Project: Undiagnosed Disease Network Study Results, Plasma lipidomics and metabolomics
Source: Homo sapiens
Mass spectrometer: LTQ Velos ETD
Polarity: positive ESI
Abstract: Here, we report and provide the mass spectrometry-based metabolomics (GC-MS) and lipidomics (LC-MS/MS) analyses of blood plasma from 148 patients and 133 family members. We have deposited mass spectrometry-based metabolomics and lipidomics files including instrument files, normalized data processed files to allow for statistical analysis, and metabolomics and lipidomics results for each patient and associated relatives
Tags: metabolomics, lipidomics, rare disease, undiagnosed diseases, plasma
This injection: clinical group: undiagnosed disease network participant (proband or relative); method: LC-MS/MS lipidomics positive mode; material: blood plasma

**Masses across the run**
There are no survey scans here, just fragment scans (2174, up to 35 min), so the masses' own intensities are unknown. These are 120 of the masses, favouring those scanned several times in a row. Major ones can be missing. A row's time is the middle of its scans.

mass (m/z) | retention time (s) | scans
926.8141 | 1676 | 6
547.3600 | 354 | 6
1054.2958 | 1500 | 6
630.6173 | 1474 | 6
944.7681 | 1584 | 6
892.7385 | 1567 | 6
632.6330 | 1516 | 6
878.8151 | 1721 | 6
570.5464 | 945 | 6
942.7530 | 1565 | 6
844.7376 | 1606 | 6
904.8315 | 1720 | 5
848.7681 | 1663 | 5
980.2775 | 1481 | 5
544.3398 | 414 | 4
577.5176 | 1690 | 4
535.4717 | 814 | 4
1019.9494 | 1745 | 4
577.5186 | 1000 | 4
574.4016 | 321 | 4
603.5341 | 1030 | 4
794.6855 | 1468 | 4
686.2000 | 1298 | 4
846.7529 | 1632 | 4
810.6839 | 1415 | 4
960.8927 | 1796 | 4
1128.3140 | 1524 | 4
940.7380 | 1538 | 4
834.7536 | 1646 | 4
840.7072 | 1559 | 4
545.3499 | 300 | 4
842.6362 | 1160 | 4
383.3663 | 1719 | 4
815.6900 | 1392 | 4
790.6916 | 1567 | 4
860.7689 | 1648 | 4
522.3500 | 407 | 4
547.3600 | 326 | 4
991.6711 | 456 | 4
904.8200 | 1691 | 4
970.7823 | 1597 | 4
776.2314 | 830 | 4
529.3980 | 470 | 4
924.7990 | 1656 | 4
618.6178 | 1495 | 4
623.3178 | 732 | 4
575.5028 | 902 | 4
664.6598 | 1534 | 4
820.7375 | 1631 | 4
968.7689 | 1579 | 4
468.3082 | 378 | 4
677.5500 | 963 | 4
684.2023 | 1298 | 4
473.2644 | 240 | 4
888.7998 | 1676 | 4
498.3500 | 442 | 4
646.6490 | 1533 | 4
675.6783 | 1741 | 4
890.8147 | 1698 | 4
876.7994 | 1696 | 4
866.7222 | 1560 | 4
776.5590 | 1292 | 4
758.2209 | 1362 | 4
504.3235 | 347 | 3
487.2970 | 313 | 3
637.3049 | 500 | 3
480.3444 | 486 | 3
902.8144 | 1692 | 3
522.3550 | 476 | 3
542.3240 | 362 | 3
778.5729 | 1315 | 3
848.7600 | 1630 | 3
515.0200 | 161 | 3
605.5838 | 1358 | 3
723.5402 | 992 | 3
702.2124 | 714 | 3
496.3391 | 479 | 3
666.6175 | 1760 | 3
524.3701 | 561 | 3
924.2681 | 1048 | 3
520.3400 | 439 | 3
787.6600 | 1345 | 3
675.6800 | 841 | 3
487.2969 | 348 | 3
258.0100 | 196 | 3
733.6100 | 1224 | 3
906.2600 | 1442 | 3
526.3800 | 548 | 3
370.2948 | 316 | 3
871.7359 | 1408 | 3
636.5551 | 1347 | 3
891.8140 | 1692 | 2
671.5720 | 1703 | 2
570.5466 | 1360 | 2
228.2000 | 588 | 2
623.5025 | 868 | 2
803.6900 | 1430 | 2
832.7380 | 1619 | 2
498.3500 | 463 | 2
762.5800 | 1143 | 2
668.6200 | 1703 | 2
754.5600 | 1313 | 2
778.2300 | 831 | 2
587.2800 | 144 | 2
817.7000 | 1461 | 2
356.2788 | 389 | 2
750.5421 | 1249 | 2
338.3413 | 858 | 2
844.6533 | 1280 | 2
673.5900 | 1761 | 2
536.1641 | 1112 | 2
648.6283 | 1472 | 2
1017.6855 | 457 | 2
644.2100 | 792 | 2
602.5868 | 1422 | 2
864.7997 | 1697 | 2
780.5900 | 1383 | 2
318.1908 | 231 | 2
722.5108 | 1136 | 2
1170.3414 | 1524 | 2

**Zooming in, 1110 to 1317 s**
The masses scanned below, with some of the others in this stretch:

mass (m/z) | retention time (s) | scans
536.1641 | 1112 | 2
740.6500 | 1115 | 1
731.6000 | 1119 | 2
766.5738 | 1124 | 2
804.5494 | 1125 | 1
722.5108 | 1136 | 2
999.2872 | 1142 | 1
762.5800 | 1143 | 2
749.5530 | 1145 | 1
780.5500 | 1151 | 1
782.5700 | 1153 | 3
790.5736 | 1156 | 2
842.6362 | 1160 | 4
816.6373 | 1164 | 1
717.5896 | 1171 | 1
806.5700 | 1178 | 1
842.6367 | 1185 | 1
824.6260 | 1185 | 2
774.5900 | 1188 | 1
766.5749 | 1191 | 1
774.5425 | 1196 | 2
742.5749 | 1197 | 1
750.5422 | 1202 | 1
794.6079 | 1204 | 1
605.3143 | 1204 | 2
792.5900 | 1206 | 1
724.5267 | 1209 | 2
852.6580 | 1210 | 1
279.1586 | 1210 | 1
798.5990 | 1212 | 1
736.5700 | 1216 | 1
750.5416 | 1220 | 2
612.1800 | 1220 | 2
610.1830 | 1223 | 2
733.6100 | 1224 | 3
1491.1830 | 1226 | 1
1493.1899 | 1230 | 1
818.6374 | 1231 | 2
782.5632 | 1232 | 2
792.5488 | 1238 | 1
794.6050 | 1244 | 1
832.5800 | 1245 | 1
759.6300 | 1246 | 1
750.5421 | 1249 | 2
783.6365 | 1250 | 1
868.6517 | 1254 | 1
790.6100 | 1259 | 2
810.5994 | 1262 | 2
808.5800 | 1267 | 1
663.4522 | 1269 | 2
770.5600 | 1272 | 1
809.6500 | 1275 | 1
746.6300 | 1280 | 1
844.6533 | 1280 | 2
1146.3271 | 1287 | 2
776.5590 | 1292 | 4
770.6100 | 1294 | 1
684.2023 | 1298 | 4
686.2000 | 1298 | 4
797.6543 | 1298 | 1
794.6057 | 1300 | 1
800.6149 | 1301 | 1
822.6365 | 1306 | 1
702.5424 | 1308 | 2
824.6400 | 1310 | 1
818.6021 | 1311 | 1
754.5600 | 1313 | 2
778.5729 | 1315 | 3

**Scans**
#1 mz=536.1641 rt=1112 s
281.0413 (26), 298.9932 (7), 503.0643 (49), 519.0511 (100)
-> Likely siloxane background ion. A better scan would help confirm this. (p = 0.93)

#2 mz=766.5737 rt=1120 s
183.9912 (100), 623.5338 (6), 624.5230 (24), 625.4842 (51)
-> Ion formula probably C44H81NO7P+. (p = 0.74).
Annotated peaks:
183.9912 = C7H5O4P+•
625.4842 = C36H68NO5P+•

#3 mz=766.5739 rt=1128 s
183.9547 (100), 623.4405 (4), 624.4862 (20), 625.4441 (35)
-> Ion formula probably C44H81NO7P+. (p = 0.90) Class: Glycerophospholipids. A better scan would help confirm this.

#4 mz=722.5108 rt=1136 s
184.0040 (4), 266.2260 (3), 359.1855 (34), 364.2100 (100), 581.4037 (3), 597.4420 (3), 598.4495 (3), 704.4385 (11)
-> Ion formula C41H73NO7P+; adduct and structure open. A better scan would help confirm this.

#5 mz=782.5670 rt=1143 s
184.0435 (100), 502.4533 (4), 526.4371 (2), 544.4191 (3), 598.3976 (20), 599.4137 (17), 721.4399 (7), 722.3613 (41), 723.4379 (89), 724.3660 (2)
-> Ion formula probably C44H81NO8P+. Some main peaks are unassigned, so the spectrum may be mixed.

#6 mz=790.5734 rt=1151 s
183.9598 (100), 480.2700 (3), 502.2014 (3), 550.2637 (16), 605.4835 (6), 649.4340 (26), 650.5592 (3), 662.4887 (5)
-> Ion formula probably C46H81NO7P+. A better scan would help confirm this. Some main peaks are unassigned, so the spectrum may be mixed.

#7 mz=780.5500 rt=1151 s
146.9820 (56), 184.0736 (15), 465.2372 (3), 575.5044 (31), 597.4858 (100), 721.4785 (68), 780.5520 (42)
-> Likely formula C42H80NO8P ([M+Na]+, ion C42H80NNaO8P+). (p = 0.83). Class: Glycerophospholipids.
Annotated peaks:
146.9820 = C2H5NaO4P+
575.5044 = C37H67O4+
721.4785 = C39H71NaO8P+
780.5520 = C42H80NNaO8P+ (precursor)

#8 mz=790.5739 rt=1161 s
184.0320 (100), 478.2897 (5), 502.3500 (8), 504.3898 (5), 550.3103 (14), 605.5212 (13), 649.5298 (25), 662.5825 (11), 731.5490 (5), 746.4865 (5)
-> Ion formula probably C46H81NO7P+. A better scan would help confirm this. (p = 0.74).
Annotated peaks:
649.5298 = C40H74O4P+

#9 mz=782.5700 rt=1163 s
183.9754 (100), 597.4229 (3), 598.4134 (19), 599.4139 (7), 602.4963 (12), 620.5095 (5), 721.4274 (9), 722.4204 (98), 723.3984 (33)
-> Ion formula probably C44H81NO8P+. A better scan would help confirm this. Some main peaks are unassigned, so the spectrum may be mixed.

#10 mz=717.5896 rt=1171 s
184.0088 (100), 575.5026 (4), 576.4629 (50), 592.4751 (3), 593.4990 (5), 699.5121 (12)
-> Ion formula probably C40H82N2O6P+.

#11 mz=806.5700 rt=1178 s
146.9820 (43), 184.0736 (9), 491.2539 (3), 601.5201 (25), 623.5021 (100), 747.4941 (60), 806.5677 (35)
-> Probably PC 36:3, C44H82NO8P, as [M+Na]+. (p = 0.84).
Annotated peaks:
146.9820 = C2H5NaO4P+
601.5201 = C39H69O4+
747.4941 = C41H73NaO8P+
806.5677 = C44H82NNaO8P+ (precursor)

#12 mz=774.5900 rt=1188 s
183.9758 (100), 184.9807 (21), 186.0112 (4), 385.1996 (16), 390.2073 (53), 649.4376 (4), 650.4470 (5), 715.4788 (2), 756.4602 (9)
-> Ion formula probably C43H83NO8P+. The selected precursor is its M+2 isotope peak.

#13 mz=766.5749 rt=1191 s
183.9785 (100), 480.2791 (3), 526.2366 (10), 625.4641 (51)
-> Ion formula probably C44H81NO7P+. A better scan would help confirm this.

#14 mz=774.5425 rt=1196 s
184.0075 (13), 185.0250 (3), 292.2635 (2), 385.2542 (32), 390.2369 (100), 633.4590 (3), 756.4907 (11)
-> Ion formula C45H77NO7P+; adduct and structure open. A better scan would help confirm this.

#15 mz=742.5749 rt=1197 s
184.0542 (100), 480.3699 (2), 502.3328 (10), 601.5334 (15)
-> Ion formula probably C42H81NO7P+. A better scan would help confirm this. Some main peaks are unassigned, so the spectrum may be mixed.

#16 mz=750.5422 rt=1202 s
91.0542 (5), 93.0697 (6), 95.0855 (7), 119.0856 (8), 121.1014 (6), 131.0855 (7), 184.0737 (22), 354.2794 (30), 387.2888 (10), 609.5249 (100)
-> Ion formula C43H77NO7P+; adduct and structure open. (p = 0.99). Class: Glycerophospholipids.
Annotated peaks:
91.0542 = C7H7+
93.0697 = C7H9+
95.0855 = C7H11+
119.0856 = C9H11+
121.1014 = C9H13+
131.0855 = C10H11+
184.0737 = C5H15NO4P+
354.2794 = C24H36NO+
387.2888 = C25H39O3+
609.5249 = C41H69O3+

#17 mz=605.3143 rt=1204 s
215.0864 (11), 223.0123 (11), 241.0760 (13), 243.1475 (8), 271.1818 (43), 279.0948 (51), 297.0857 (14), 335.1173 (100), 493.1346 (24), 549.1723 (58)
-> [M+H]+ of C33H50O6P2, probably Bis (2,4-di-tert-butylphenyl) pentaerythritol diphosphite, CC(C)(C)c1ccc(OP2OCC3(CO2)COP(Oc2ccc(C(C)(C)C)cc2C(C)(C)C)OC3)c(C(C)(C)C)c1. (p = 0.73). Class: Benzene and substituted derivatives. A better scan would help confirm this.
Chance of each structure for C33H50O6P2 [M+H]+:
0.73 Bis (2,4-di-tert-butylphenyl) pentaerythritol diphosphite, CC(C)(C)c1ccc(OP2OCC3(CO2)COP(Oc2ccc(C(C)(C)C)cc2C(C)(C)C)OC3)c(C(C)(C)C)c1
0.27 other
Annotated peaks:
215.0864 = C17H11+
241.0760 = C8H19O4P2+
335.1173 = C14H25O5P2+

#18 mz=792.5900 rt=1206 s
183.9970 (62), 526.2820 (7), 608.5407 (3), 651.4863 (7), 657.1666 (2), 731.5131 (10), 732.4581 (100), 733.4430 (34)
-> Ion formula probably C46H83NO7P+. A better scan would help confirm this. Some main peaks are unassigned, so the spectrum may be mixed.

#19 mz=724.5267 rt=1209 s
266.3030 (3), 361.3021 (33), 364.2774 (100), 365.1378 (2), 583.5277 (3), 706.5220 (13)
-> Tentatively the lipid PE 36:3 (C41H76NO8P, [M+H-H2O]+). A better scan would help confirm this. (p = 0.64)

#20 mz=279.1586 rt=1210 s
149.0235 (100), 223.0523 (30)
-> Tentatively Dibutyl phthalate, CCCCOC(=O)c1ccccc1C(=O)OCCCC or a related isomer (C16H22O4, [M+H]+). (p = 0.59). Class: Benzene and substituted derivatives.
Annotated peaks:
149.0235 = C8H5O3+

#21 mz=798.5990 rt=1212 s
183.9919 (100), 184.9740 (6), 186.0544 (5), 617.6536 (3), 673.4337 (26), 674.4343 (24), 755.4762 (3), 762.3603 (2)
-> Ion formula probably C45H85NO8P+. (p = 0.74). Class: Glycerophospholipids. A better scan would help confirm this.
Annotated peaks:
183.9919 = C7H5O4P+•
186.0544 = C11H8NO2+

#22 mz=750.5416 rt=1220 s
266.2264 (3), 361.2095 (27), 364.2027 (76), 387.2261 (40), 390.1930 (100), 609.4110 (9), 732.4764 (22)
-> Ion formula probably C43H77NO7P+. A better scan would help confirm this.

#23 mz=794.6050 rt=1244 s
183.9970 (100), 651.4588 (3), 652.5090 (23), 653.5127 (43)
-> Ion formula probably C46H85NO7P+. Some main peaks are unassigned, so the spectrum may be mixed.

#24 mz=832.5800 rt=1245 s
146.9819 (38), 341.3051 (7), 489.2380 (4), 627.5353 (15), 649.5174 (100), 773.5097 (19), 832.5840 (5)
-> Tentatively the lipid PC 38:4 (C46H84NO8P, [M+Na]+). (p = 0.50).
Annotated peaks:
146.9819 = C2H5NaO4P+
341.3051 = C21H41O3+
489.2380 = C25H39NaO6P+
627.5353 = C41H71O4+
773.5097 = C43H75NaO8P+
832.5840 = C46H84NNaO8P+ (precursor)

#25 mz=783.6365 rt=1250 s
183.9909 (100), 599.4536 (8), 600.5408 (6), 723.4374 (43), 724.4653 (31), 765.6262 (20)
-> Ion formula C45H88N2O6P+; adduct and structure open. A better scan would help confirm this.

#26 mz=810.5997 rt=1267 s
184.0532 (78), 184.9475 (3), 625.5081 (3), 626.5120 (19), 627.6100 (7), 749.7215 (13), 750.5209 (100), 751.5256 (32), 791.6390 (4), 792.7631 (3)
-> Probably PC 38:4, C46H84NO8P, as [M+H]+. A better scan would help confirm this. (p = 0.81).
Annotated peaks:
626.5120 = C33H73NO7P+
627.6100 = C43H79O2+
750.5209 = C43H75O8P+•

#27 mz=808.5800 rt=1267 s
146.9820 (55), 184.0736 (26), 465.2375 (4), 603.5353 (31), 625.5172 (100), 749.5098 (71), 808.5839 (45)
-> Ion formula probably C44H84NNaO8P+. (p = 0.64). Class: Glycerophospholipids.
Annotated peaks:
146.9820 = C2H5NaO4P+
603.5353 = C39H71O4+
749.5098 = C41H75NaO8P+
808.5839 = C44H84NNaO8P+ (precursor)

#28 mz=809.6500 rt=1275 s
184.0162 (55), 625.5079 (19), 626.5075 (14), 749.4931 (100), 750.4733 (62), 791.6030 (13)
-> Ion formula probably C47H90N2O6P+. A better scan would help confirm this. Some main peaks are unassigned, so the spectrum may be mixed.

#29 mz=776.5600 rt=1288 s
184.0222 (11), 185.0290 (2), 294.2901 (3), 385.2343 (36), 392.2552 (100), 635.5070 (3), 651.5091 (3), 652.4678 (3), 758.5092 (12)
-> Ion formula C45H79NO7P+; adduct and structure open. (p = 0.97). Class: Glycerophospholipids. A better scan would help confirm this.
Annotated peaks:
385.2343 = C17H38O7P+
392.2552 = C19H39NO5P+

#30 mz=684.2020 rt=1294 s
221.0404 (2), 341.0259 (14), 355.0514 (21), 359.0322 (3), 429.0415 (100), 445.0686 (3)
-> Likely siloxane background ion. A better scan would help confirm this. (p = 0.93)

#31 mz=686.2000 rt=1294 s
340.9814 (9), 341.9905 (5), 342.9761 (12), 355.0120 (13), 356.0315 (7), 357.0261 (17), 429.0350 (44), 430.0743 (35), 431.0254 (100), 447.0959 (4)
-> Likely siloxane background ion. A better scan would help confirm this. (p = 0.93)

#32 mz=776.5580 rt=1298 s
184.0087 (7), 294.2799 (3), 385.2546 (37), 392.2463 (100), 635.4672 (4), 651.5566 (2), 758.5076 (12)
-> Ion formula probably C45H79NO7P+. (p = 0.52).
Annotated peaks:
392.2463 = C23H37O3P+•

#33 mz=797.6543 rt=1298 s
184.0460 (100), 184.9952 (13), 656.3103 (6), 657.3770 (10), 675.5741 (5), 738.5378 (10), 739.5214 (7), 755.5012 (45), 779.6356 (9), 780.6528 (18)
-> Ion formula probably C46H90N2O6P+. A better scan would help confirm this.

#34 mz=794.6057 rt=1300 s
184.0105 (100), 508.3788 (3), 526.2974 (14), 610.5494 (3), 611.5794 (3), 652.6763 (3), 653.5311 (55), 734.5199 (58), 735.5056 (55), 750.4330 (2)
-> Ion formula probably C46H85NO7P+. A better scan would help confirm this. Some main peaks are unassigned, so the spectrum may be mixed.

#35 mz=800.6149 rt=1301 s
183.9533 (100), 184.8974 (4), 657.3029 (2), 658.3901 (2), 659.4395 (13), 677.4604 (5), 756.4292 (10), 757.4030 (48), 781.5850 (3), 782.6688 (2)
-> Ion formula C45H87NO8P+; adduct and structure open. A better scan would help confirm this. Some main peaks are unassigned, so the spectrum may be mixed.

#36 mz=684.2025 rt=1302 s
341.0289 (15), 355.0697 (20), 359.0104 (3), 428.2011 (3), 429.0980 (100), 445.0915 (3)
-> Likely siloxane background ion. A better scan would help confirm this. (p = 0.93)

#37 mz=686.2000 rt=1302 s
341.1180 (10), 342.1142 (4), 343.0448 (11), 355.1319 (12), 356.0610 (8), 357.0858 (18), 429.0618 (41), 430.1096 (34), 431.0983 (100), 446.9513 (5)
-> Likely siloxane background ion. A better scan would help confirm this. (p = 0.93)

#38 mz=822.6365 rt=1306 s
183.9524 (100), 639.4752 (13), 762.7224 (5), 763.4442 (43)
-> Ion formula probably C48H89NO7P+. A better scan would help confirm this. Some main peaks are unassigned, so the spectrum may be mixed.

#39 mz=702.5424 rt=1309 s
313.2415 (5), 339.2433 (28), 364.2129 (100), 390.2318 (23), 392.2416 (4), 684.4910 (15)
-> Ion formula C39H77NO7P+; adduct and structure open. A better scan would help confirm this.

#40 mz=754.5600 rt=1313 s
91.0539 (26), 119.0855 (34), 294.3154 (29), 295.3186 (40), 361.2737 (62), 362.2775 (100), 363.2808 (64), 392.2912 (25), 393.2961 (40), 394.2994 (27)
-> By mass alone: 119.0855 C9H11+, 91.0539 C7H7+. Commonly read as 91.0539 (benzyl or tropylium), though other structures fit. Formula: undetermined. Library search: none.

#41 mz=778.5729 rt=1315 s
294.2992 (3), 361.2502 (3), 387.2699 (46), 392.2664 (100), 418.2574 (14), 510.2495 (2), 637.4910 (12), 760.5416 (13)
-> Ion formula probably C45H81NO7P+. A better scan would help confirm this.

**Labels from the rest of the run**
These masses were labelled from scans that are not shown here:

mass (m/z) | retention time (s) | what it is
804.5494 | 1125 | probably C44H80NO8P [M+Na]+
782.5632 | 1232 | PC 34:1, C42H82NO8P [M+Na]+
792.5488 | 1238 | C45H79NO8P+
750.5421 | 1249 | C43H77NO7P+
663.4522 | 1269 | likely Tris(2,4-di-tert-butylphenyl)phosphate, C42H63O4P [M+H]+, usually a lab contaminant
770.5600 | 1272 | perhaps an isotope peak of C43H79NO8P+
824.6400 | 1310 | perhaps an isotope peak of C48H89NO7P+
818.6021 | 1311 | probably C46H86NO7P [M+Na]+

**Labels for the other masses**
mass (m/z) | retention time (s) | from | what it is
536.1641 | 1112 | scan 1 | probably a siloxane background ion
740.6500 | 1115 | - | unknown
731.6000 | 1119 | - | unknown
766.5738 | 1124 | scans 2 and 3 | tentatively C44H81NO7P+
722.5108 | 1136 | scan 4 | probably C41H73NO7P+
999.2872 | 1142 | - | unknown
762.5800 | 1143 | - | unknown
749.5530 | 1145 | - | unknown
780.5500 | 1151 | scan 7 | probably C42H80NO8P [M+Na]+
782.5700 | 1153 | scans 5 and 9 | tentatively C44H81NO8P+ (the spectrum may be mixed)
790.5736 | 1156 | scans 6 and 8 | tentatively C46H81NO7P+ (the spectrum may be mixed)
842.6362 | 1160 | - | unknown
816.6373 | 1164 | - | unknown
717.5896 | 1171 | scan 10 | tentatively C40H82N2O6P+
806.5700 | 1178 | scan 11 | likely PC 36:3, C44H82NO8P [M+Na]+
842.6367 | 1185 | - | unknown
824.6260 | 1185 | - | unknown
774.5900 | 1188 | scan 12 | perhaps an isotope peak of C43H83NO8P+
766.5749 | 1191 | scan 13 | tentatively C44H81NO7P+
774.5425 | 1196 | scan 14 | probably C45H77NO7P+
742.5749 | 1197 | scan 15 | tentatively C42H81NO7P+ (the spectrum may be mixed)
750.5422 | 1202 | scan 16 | C43H77NO7P+
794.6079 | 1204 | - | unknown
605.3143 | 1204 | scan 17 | likely Bis (2,4-di-tert-butylphenyl) pentaerythritol diphosphite, C33H50O6P2 [M+H]+, usually a lab contaminant
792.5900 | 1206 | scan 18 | tentatively C46H83NO7P+ (the spectrum may be mixed)
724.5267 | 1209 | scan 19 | tentatively PE 36:3, C41H76NO8P [M+H-H2O]+
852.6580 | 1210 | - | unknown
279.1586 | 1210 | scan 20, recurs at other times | tentatively Dibutyl phthalate or an isomer, C16H22O4 [M+H]+, usually a lab contaminant (perhaps background, or a peak's tail)
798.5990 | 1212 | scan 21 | tentatively C45H85NO8P+
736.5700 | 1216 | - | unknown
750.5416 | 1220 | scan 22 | tentatively C43H77NO7P+
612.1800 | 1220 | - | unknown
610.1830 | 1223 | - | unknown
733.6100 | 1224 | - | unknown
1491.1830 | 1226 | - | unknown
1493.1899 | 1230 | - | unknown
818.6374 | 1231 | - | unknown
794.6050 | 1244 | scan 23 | tentatively C46H85NO7P+ (the spectrum may be mixed)
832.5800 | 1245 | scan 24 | tentatively PC 38:4, C46H84NO8P [M+Na]+
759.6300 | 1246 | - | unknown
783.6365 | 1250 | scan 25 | probably C45H88N2O6P+
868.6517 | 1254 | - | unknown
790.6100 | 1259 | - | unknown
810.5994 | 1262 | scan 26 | likely PC 38:4, C46H84NO8P [M+H]+
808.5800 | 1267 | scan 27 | tentatively C44H84NNaO8P+
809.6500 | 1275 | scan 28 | tentatively C47H90N2O6P+ (the spectrum may be mixed)
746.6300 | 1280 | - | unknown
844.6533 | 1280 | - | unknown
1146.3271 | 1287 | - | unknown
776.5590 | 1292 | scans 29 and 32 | probably C45H79NO7P+
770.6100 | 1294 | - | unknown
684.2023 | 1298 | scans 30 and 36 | probably a siloxane background ion
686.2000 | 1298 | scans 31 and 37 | probably a siloxane background ion
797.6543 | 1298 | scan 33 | tentatively C46H90N2O6P+
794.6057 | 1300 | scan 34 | tentatively C46H85NO7P+ (the spectrum may be mixed)
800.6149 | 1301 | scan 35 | probably C45H87NO8P+ (the spectrum may be mixed)
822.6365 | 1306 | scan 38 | tentatively C48H89NO7P+ (the spectrum may be mixed)
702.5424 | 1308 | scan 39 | probably C39H77NO7P+
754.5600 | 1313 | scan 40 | unknown
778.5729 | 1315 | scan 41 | tentatively C45H81NO7P+